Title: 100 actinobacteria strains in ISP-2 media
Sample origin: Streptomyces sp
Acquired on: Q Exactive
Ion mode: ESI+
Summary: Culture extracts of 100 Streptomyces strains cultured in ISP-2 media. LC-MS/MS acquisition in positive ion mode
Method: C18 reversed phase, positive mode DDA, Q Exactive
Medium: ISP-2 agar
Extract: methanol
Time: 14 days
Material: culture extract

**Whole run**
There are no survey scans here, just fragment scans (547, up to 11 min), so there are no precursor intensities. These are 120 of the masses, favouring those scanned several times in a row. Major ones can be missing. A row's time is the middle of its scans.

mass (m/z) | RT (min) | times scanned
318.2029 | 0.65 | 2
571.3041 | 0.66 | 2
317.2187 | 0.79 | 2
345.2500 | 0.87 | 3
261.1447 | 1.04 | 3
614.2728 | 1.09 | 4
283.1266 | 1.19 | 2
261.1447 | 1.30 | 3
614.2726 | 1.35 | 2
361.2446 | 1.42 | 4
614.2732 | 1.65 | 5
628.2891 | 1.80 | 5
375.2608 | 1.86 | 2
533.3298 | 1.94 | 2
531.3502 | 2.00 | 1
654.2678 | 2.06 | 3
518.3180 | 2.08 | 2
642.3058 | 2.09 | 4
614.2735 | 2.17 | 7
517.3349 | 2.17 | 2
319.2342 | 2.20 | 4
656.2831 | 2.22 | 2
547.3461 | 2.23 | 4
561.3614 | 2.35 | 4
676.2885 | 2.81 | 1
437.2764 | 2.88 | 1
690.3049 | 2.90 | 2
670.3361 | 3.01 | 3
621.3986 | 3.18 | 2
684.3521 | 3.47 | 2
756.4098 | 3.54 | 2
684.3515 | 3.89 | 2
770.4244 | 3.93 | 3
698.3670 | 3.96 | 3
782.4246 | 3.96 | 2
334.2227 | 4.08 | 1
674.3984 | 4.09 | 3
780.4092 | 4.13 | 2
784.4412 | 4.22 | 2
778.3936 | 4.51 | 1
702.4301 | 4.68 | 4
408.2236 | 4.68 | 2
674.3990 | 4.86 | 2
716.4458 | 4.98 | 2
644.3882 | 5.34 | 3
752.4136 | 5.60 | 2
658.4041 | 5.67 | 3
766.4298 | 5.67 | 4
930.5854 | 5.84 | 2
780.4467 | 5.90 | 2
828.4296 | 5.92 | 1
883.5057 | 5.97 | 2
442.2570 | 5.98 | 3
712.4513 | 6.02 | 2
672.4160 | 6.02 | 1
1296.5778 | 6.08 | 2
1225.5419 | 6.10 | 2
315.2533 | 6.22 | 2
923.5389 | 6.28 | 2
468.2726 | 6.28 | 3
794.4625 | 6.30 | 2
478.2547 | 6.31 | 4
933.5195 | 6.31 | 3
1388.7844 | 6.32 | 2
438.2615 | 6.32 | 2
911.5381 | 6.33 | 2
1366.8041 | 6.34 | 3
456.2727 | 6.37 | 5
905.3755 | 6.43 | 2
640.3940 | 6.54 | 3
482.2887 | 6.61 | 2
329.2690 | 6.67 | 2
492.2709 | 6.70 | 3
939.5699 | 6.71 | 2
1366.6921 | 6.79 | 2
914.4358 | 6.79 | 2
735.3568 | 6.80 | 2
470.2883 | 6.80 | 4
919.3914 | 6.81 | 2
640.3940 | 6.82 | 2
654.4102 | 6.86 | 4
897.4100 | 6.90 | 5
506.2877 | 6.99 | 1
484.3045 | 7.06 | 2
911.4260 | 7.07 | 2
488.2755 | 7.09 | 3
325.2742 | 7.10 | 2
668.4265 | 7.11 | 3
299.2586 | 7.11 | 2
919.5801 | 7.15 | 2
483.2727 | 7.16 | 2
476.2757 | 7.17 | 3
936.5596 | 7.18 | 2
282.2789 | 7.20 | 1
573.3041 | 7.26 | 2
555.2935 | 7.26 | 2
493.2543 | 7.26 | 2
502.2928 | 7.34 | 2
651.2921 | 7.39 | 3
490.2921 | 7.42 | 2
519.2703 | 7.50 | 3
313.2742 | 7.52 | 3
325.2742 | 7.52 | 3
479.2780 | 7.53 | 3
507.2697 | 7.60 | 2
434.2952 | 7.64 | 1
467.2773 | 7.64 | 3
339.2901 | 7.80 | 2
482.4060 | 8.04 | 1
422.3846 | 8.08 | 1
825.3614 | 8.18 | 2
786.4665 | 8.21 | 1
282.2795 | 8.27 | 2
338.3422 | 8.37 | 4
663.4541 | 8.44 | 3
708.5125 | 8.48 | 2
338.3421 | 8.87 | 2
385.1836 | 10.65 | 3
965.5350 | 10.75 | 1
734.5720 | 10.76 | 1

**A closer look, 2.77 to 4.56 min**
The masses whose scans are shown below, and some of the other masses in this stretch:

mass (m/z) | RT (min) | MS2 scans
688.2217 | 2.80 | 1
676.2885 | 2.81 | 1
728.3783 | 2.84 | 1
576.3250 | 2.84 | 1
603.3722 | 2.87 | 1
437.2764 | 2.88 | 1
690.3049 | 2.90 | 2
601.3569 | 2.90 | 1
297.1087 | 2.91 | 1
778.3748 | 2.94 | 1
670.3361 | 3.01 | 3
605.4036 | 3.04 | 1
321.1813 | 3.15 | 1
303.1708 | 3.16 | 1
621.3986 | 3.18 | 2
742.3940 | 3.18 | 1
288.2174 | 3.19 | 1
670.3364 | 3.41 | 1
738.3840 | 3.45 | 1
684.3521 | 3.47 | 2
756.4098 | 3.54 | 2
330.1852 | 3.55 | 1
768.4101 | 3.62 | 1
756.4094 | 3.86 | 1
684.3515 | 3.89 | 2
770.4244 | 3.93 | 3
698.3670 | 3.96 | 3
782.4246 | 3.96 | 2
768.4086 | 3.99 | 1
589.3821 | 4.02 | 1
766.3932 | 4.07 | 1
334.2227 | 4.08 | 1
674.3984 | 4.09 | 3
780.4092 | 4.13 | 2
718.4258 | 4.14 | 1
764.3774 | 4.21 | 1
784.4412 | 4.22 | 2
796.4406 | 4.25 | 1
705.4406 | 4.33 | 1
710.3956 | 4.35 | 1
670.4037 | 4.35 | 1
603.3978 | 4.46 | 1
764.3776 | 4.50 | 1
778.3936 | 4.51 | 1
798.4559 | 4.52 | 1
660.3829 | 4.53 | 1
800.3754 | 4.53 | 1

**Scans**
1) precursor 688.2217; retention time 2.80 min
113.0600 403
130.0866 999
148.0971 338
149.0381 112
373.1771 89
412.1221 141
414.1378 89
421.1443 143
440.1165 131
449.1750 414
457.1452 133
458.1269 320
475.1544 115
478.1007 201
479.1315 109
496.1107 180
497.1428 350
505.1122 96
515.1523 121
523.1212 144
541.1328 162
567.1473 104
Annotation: Small ions: 148.0971 C6H14NO3+, 130.0866 C6H12NO2+, 113.0600 C6H9O2+. No confident formula. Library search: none.

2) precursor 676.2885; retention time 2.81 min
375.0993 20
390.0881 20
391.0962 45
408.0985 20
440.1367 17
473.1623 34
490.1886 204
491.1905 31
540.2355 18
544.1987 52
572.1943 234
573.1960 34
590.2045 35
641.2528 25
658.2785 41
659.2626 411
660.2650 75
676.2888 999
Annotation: Losses from the precursor: NH3 to 659.2626, H2O to 658.2785. Formula candidates: C33H43FN3O11+ 0.26. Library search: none.

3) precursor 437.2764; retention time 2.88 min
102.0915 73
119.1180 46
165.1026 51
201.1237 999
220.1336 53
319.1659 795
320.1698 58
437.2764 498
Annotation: [M+H]+ of C22H36N4O5, probably legonoxamine D, NCCCCCN(O)C(=O)CCC(=O)NCCCCCN(O)C(=O)Cc1ccccc1. Estimated probability 0.86.
Ranked candidates for C22H36N4O5 [M+H]+:
legonoxamine D, NCCCCCN(O)C(=O)CCC(=O)NCCCCCN(O)C(=O)Cc1ccccc1 86%
not listed 14%
Peak formulas, by exact mass:
437.2764 = C22H37N4O5+ precursor
319.1659 = C17H23N2O4+ from *C(=O)CCC(=O)NCCCCCN(O)C(=O)Cc1ccccc1
220.1336 = C13H18NO2+ from *CCCCCN(O)C(=O)Cc1ccccc1
201.1237 = C9H17N2O3+ from *C(=O)CCC(=O)N(O)CCCCCN
165.1026 = C9H13N2O+
119.1180 = C5H15N2O+ from *N(O)CCCCCN
102.0915 = C5H12NO+

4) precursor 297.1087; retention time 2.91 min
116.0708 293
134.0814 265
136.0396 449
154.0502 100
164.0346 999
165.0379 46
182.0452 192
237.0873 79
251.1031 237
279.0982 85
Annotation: [M+H]+ of C13H16N2O6, probably COC(=O)C(NC(=O)c1cccc(NC=O)c1O)C(C)O. Estimated probability 0.81.
Ranked candidates for C13H16N2O6 [M+H]+:
COC(=O)C(NC(=O)c1cccc(NC=O)c1O)C(C)O 81%
not listed 19%
Peak formulas, by exact mass:
279.0982 = C13H15N2O5+ (loss of H2O)
251.1031 = C12H15N2O4+ (loss of CH2O2)
237.0873 = C11H13N2O4+ from *C(NC(=O)c1cccc(NC=O)c1O)C(C)O
182.0452 = C8H8NO4+
164.0346 = C8H6NO3+ from *C(=O)c1cccc(NC=O)c1O
154.0502 = C7H8NO3+
136.0396 = C7H6NO2+ from *c1cccc(NC=O)c1O
134.0814 = C5H12NO3+ from *NC(C(=O)OC)C(C)O
116.0708 = C5H10NO2+

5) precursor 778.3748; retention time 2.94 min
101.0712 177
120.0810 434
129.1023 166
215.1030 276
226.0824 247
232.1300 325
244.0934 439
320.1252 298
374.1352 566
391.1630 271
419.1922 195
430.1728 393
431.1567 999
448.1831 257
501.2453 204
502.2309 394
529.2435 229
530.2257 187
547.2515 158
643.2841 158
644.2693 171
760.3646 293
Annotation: Losses from the precursor: H2O to 760.3646. Small ions: 129.1023 C6H13N2O+, 120.0810 C8H10N+, 101.0712 C4H9N2O+. No confident formula. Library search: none.

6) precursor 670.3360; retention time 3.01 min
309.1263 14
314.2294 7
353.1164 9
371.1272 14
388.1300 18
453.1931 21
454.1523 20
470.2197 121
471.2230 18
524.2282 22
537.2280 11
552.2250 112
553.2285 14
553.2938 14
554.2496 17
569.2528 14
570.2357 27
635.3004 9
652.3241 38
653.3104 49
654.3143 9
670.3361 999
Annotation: Losses from the precursor: NH3 to 653.3104, H2O to 652.3241. Formula candidates: C35H48N3O10+ 0.54. The first would be C35H47N3O10 as [M+H]+. If C35H48N3O10+: assigned product ions: 653.3104 C35H45N2O10+, 652.3241 C35H46N3O9+, 635.3004 C35H43N2O9+, 570.2357 C30H36NO10+, 554.2496 C29H36N3O8+, 553.2938 C31H41N2O7+, 552.2250 C30H34NO9+, 537.2280 C34H33O6+, 524.2282 C29H34NO8+, 470.2197 C26H32NO7+, 454.1523 C24H24NO8+, 453.1931 C26H29O7+. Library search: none.

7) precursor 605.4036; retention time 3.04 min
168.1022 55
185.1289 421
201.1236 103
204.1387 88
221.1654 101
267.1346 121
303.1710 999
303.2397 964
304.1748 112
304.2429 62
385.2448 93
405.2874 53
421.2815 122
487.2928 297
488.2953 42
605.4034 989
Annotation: No confident formula. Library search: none.

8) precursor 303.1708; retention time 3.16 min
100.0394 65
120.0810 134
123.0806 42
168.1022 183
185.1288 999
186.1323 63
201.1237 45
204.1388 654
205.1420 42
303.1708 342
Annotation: Ion C17H23N2O3+, likely [M+H]+ of C17H22N2O3; structure open. Estimated probability 0.75.
Peak formulas, by exact mass:
303.1708 = C17H23N2O3+ precursor
204.1388 = C13H18NO+ (loss of C4H5NO2)
201.1237 = C9H17N2O3+
185.1288 = C9H17N2O2+
168.1022 = C9H14NO2+
123.0806 = C8H11O+
120.0810 = C8H10N+
100.0394 = C4H6NO2+

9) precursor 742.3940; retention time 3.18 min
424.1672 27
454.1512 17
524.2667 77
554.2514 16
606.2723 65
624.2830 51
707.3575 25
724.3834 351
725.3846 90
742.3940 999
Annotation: Losses from the precursor: H2O to 724.3834. Formula candidates: C42H57NNaO9+ 0.38. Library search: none.

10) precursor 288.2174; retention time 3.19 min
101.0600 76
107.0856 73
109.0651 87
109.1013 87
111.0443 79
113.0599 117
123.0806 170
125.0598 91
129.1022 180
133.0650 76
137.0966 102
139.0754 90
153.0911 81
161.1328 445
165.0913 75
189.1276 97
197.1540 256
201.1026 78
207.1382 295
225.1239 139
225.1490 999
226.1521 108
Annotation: Ion C15H30NO4+, likely [M+NH4]+ of C15H26O4; structure open. Estimated probability 0.80.
Peak formulas, by exact mass:
225.1490 = C13H21O3+
207.1382 = C13H19O2+
197.1540 = C12H21O2+ (loss of C3H9NO2)
189.1276 = C13H17O+
161.1328 = C12H17+
153.0911 = C9H13O2+
139.0754 = C8H11O2+
137.0966 = C9H13O+
133.0650 = C9H9O+
125.0598 = C7H9O2+
123.0806 = C8H11O+
113.0599 = C6H9O2+
111.0443 = C6H7O2+
109.1013 = C8H13+
109.0651 = C7H9O+
107.0856 = C8H11+
101.0600 = C5H9O2+

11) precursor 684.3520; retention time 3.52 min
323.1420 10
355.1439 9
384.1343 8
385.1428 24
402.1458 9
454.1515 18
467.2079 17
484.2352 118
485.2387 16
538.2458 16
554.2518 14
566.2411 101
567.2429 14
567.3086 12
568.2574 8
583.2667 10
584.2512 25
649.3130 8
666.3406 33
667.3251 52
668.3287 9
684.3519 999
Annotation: Losses from the precursor: NH3 to 667.3251, H2O to 666.3406. No confident formula. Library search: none.

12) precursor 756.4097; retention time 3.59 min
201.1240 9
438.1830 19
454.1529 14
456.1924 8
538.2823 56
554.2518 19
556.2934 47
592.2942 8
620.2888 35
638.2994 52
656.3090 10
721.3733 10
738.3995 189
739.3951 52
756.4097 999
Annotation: Losses from the precursor: H2O to 738.3995. No confident formula. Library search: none.

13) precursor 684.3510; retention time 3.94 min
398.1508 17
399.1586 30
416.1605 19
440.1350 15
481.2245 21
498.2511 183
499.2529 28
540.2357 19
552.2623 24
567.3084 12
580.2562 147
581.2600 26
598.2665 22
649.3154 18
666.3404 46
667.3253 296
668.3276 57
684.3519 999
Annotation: Best ion formula, uncertain: C37H46N7O6+. Estimated probability 0.53.
Peak formulas, by exact mass:
684.3519 = C37H46N7O6+ precursor
667.3253 = C37H43N6O6+ (loss of NH3)
666.3404 = C37H44N7O5+ (loss of H2O)
649.3154 = C37H41N6O5+ (loss of H2O + NH3)
598.2665 = C33H36N5O6+ (loss of C4H10N2)
580.2562 = C33H34N5O5+
567.3084 = C33H39N6O3+
552.2623 = C32H34N5O4+
540.2357 = C29H30N7O4+
498.2511 = C29H32N5O3+
481.2245 = C29H29N4O3+
440.1350 = C24H18N5O4+
416.1605 = C24H22N3O4+
398.1508 = C24H20N3O3+

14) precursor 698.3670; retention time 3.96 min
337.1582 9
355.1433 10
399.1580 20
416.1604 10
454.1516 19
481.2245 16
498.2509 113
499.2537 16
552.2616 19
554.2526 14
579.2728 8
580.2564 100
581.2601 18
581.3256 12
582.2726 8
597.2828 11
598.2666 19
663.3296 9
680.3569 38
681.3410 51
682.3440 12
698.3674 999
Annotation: Losses from the precursor: NH3 to 681.3410, H2O to 680.3569. No confident formula. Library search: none.

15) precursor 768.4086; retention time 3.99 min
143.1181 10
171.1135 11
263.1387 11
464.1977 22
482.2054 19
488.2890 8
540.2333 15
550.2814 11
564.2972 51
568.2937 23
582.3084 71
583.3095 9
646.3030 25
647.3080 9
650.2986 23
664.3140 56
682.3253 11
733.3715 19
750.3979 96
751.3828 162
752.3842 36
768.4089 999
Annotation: Losses from the precursor: NH3 to 751.3828, H2O to 750.3979, H2O + NH3 to 733.3715. Small ions: 171.1135 C8H15N2O2+, 143.1181 C7H15N2O+. No confident formula. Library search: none.

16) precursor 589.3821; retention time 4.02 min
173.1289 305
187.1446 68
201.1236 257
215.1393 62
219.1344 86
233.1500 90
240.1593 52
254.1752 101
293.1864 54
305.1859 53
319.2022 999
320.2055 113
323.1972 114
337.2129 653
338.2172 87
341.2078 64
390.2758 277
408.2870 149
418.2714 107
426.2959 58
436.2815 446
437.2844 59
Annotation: Small ions: 173.1289 C8H17N2O2+. Formula candidates: C28H53N4O9+ 0.17. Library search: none.

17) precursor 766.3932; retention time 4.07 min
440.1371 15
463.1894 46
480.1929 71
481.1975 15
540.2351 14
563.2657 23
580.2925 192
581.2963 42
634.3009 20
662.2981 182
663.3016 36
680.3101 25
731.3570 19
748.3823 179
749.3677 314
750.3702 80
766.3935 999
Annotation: Losses from the precursor: NH3 to 749.3677, H2O to 748.3823. No confident formula. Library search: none.

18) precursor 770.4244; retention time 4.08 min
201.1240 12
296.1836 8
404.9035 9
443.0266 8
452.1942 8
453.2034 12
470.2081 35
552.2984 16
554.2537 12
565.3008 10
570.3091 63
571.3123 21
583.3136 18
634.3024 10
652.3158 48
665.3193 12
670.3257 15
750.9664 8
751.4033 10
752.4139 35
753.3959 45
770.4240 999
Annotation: Losses from the precursor: NH3 to 753.3959, H2O to 752.4139. No confident formula. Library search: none.

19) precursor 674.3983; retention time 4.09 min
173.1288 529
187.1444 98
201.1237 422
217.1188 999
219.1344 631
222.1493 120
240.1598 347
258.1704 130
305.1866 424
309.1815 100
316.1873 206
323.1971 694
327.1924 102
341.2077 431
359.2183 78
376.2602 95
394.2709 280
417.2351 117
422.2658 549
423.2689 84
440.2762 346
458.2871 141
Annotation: Ion C31H56N5O11+, likely [M+H]+ of C31H55N5O11; structure open. Estimated probability 0.87.
Peak formulas, by exact mass:
458.2871 = C22H40N3O7+
440.2762 = C22H38N3O6+
422.2658 = C22H36N3O5+
394.2709 = C21H36N3O4+
376.2602 = C21H34N3O3+
359.2183 = C17H31N2O6+
341.2077 = C17H29N2O5+
327.1924 = C16H27N2O5+
323.1971 = C17H27N2O4+
316.1873 = C14H26N3O5+
309.1815 = C16H25N2O4+
305.1866 = C17H25N2O3+
258.1704 = C13H24NO4+
240.1598 = C13H22NO3+
222.1493 = C13H20NO2+
219.1344 = C9H19N2O4+
217.1188 = C9H17N2O4+
201.1237 = C9H17N2O3+
187.1444 = C9H19N2O2+
173.1288 = C8H17N2O2+

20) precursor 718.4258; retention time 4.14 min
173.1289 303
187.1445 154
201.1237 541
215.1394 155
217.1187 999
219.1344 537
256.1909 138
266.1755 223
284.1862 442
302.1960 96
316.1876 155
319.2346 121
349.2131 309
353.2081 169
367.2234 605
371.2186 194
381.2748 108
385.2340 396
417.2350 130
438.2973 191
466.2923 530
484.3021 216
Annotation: Small ions: 173.1289 C8H17N2O2+. No confident formula. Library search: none.

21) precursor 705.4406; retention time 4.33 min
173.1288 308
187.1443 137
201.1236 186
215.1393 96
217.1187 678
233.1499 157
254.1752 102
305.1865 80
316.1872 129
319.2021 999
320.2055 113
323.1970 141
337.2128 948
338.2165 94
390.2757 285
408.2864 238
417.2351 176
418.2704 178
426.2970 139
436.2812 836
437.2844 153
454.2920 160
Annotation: Small ions: 173.1288 C8H17N2O2+. Formula candidates: C32H61N6O11+ 0.16. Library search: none.

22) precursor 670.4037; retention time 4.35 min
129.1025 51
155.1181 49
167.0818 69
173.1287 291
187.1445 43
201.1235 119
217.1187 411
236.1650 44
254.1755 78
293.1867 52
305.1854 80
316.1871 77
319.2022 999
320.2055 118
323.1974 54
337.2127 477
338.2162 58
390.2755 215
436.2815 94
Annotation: Best ion formula, uncertain: C32H56N5O10+. This scan alone may not settle the call. Estimated probability 0.73.
Peak formulas, by exact mass:
436.2815 = C23H38N3O5+
390.2755 = C22H36N3O3+
337.2127 = C18H29N2O4+
323.1974 = C17H27N2O4+
319.2022 = C18H27N2O3+
316.1871 = C14H26N3O5+
293.1867 = C16H25N2O3+
254.1755 = C14H24NO3+
236.1650 = C14H22NO2+
217.1187 = C9H17N2O4+
201.1235 = C9H17N2O3+
187.1445 = C9H19N2O2+
173.1287 = C8H17N2O2+
167.0818 = C8H11N2O2+
155.1181 = C8H15N2O+
129.1025 = C6H13N2O+

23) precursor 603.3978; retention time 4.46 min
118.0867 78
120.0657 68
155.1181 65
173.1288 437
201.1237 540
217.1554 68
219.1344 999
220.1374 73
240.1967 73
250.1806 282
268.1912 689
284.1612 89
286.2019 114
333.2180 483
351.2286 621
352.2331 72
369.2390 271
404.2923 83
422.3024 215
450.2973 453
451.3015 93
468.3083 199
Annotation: Small ions: 173.1288 C8H17N2O2+, 155.1181 C8H15N2O+, 120.0657 C4H10NO3+, 118.0867 C5H12NO2+. No confident formula. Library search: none.

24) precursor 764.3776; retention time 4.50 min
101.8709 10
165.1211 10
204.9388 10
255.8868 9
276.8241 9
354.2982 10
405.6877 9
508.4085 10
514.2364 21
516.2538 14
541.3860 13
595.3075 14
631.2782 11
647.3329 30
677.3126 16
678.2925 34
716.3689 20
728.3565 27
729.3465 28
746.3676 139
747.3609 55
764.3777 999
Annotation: Losses from the precursor: H2O to 746.3676, 2 H2O to 728.3565. No confident formula. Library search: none.

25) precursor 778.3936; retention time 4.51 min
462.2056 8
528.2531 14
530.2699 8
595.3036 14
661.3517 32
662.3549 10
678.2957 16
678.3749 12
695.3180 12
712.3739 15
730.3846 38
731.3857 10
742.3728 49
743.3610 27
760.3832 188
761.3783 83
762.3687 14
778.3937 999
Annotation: Losses from the precursor: H2O to 760.3832, 2 H2O to 742.3728. No confident formula. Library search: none.

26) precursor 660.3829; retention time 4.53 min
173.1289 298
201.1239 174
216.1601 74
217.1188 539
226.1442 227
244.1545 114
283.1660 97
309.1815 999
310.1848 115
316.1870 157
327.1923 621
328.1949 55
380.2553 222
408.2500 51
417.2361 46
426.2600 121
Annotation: Ion C30H54N5O11+, likely [M+H]+ of C30H53N5O11; structure open. Estimated probability 0.77.
Peak formulas, by exact mass:
426.2600 = C21H36N3O6+
417.2361 = C18H33N4O7+
408.2500 = C21H34N3O5+
380.2553 = C20H34N3O4+
327.1923 = C16H27N2O5+
316.1870 = C14H26N3O5+
309.1815 = C16H25N2O4+
283.1660 = C14H23N2O4+
244.1545 = C12H22NO4+
226.1442 = C12H20NO3+
217.1188 = C9H17N2O4+
216.1601 = C11H22NO3+
201.1239 = C9H17N2O3+
173.1289 = C8H17N2O2+

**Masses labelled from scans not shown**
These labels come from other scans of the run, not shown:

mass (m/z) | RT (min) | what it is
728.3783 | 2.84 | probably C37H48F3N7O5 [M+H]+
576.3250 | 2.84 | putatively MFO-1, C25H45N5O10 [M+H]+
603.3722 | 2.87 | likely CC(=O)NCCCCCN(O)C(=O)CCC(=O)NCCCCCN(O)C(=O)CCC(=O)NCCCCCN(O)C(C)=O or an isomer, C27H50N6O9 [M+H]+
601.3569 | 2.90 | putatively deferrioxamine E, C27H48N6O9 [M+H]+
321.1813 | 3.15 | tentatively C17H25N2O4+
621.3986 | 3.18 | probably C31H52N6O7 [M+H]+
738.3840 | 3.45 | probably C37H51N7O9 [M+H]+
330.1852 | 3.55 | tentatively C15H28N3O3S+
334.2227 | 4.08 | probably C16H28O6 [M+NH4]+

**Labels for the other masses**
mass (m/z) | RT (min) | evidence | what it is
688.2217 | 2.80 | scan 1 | unlabelled
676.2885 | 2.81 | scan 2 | unlabelled
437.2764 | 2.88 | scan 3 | likely legonoxamine D, C22H36N4O5 [M+H]+
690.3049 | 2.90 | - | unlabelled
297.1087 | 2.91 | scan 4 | likely COC(=O)C(NC(=O)c1cccc(NC=O)c1O)C(C)O, C13H16N2O6 [M+H]+
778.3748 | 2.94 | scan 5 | unlabelled
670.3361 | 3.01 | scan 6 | unlabelled
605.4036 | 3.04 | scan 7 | unlabelled
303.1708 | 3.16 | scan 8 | probably C17H22N2O3 [M+H]+
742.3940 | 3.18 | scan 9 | unlabelled
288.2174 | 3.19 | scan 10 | probably C15H26O4 [M+NH4]+
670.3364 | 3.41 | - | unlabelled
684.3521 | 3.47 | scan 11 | unlabelled
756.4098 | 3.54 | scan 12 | unlabelled
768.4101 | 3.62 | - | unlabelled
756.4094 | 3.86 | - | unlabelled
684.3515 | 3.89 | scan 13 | tentatively C37H46N7O6+
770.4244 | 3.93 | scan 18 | unlabelled
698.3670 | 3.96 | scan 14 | unlabelled
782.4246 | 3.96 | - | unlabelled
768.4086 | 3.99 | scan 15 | unlabelled
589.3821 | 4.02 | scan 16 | unlabelled
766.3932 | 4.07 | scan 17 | unlabelled
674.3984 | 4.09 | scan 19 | probably C31H55N5O11 [M+H]+
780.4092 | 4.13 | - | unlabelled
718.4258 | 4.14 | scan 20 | unlabelled
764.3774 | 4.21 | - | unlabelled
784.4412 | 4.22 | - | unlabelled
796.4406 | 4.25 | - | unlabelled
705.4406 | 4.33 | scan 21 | unlabelled
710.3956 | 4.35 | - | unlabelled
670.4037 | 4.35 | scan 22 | tentatively C32H56N5O10+
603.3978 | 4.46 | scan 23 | unlabelled
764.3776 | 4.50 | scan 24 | unlabelled
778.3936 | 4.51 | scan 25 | unlabelled
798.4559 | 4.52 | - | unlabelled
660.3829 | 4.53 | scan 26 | probably C30H53N5O11 [M+H]+
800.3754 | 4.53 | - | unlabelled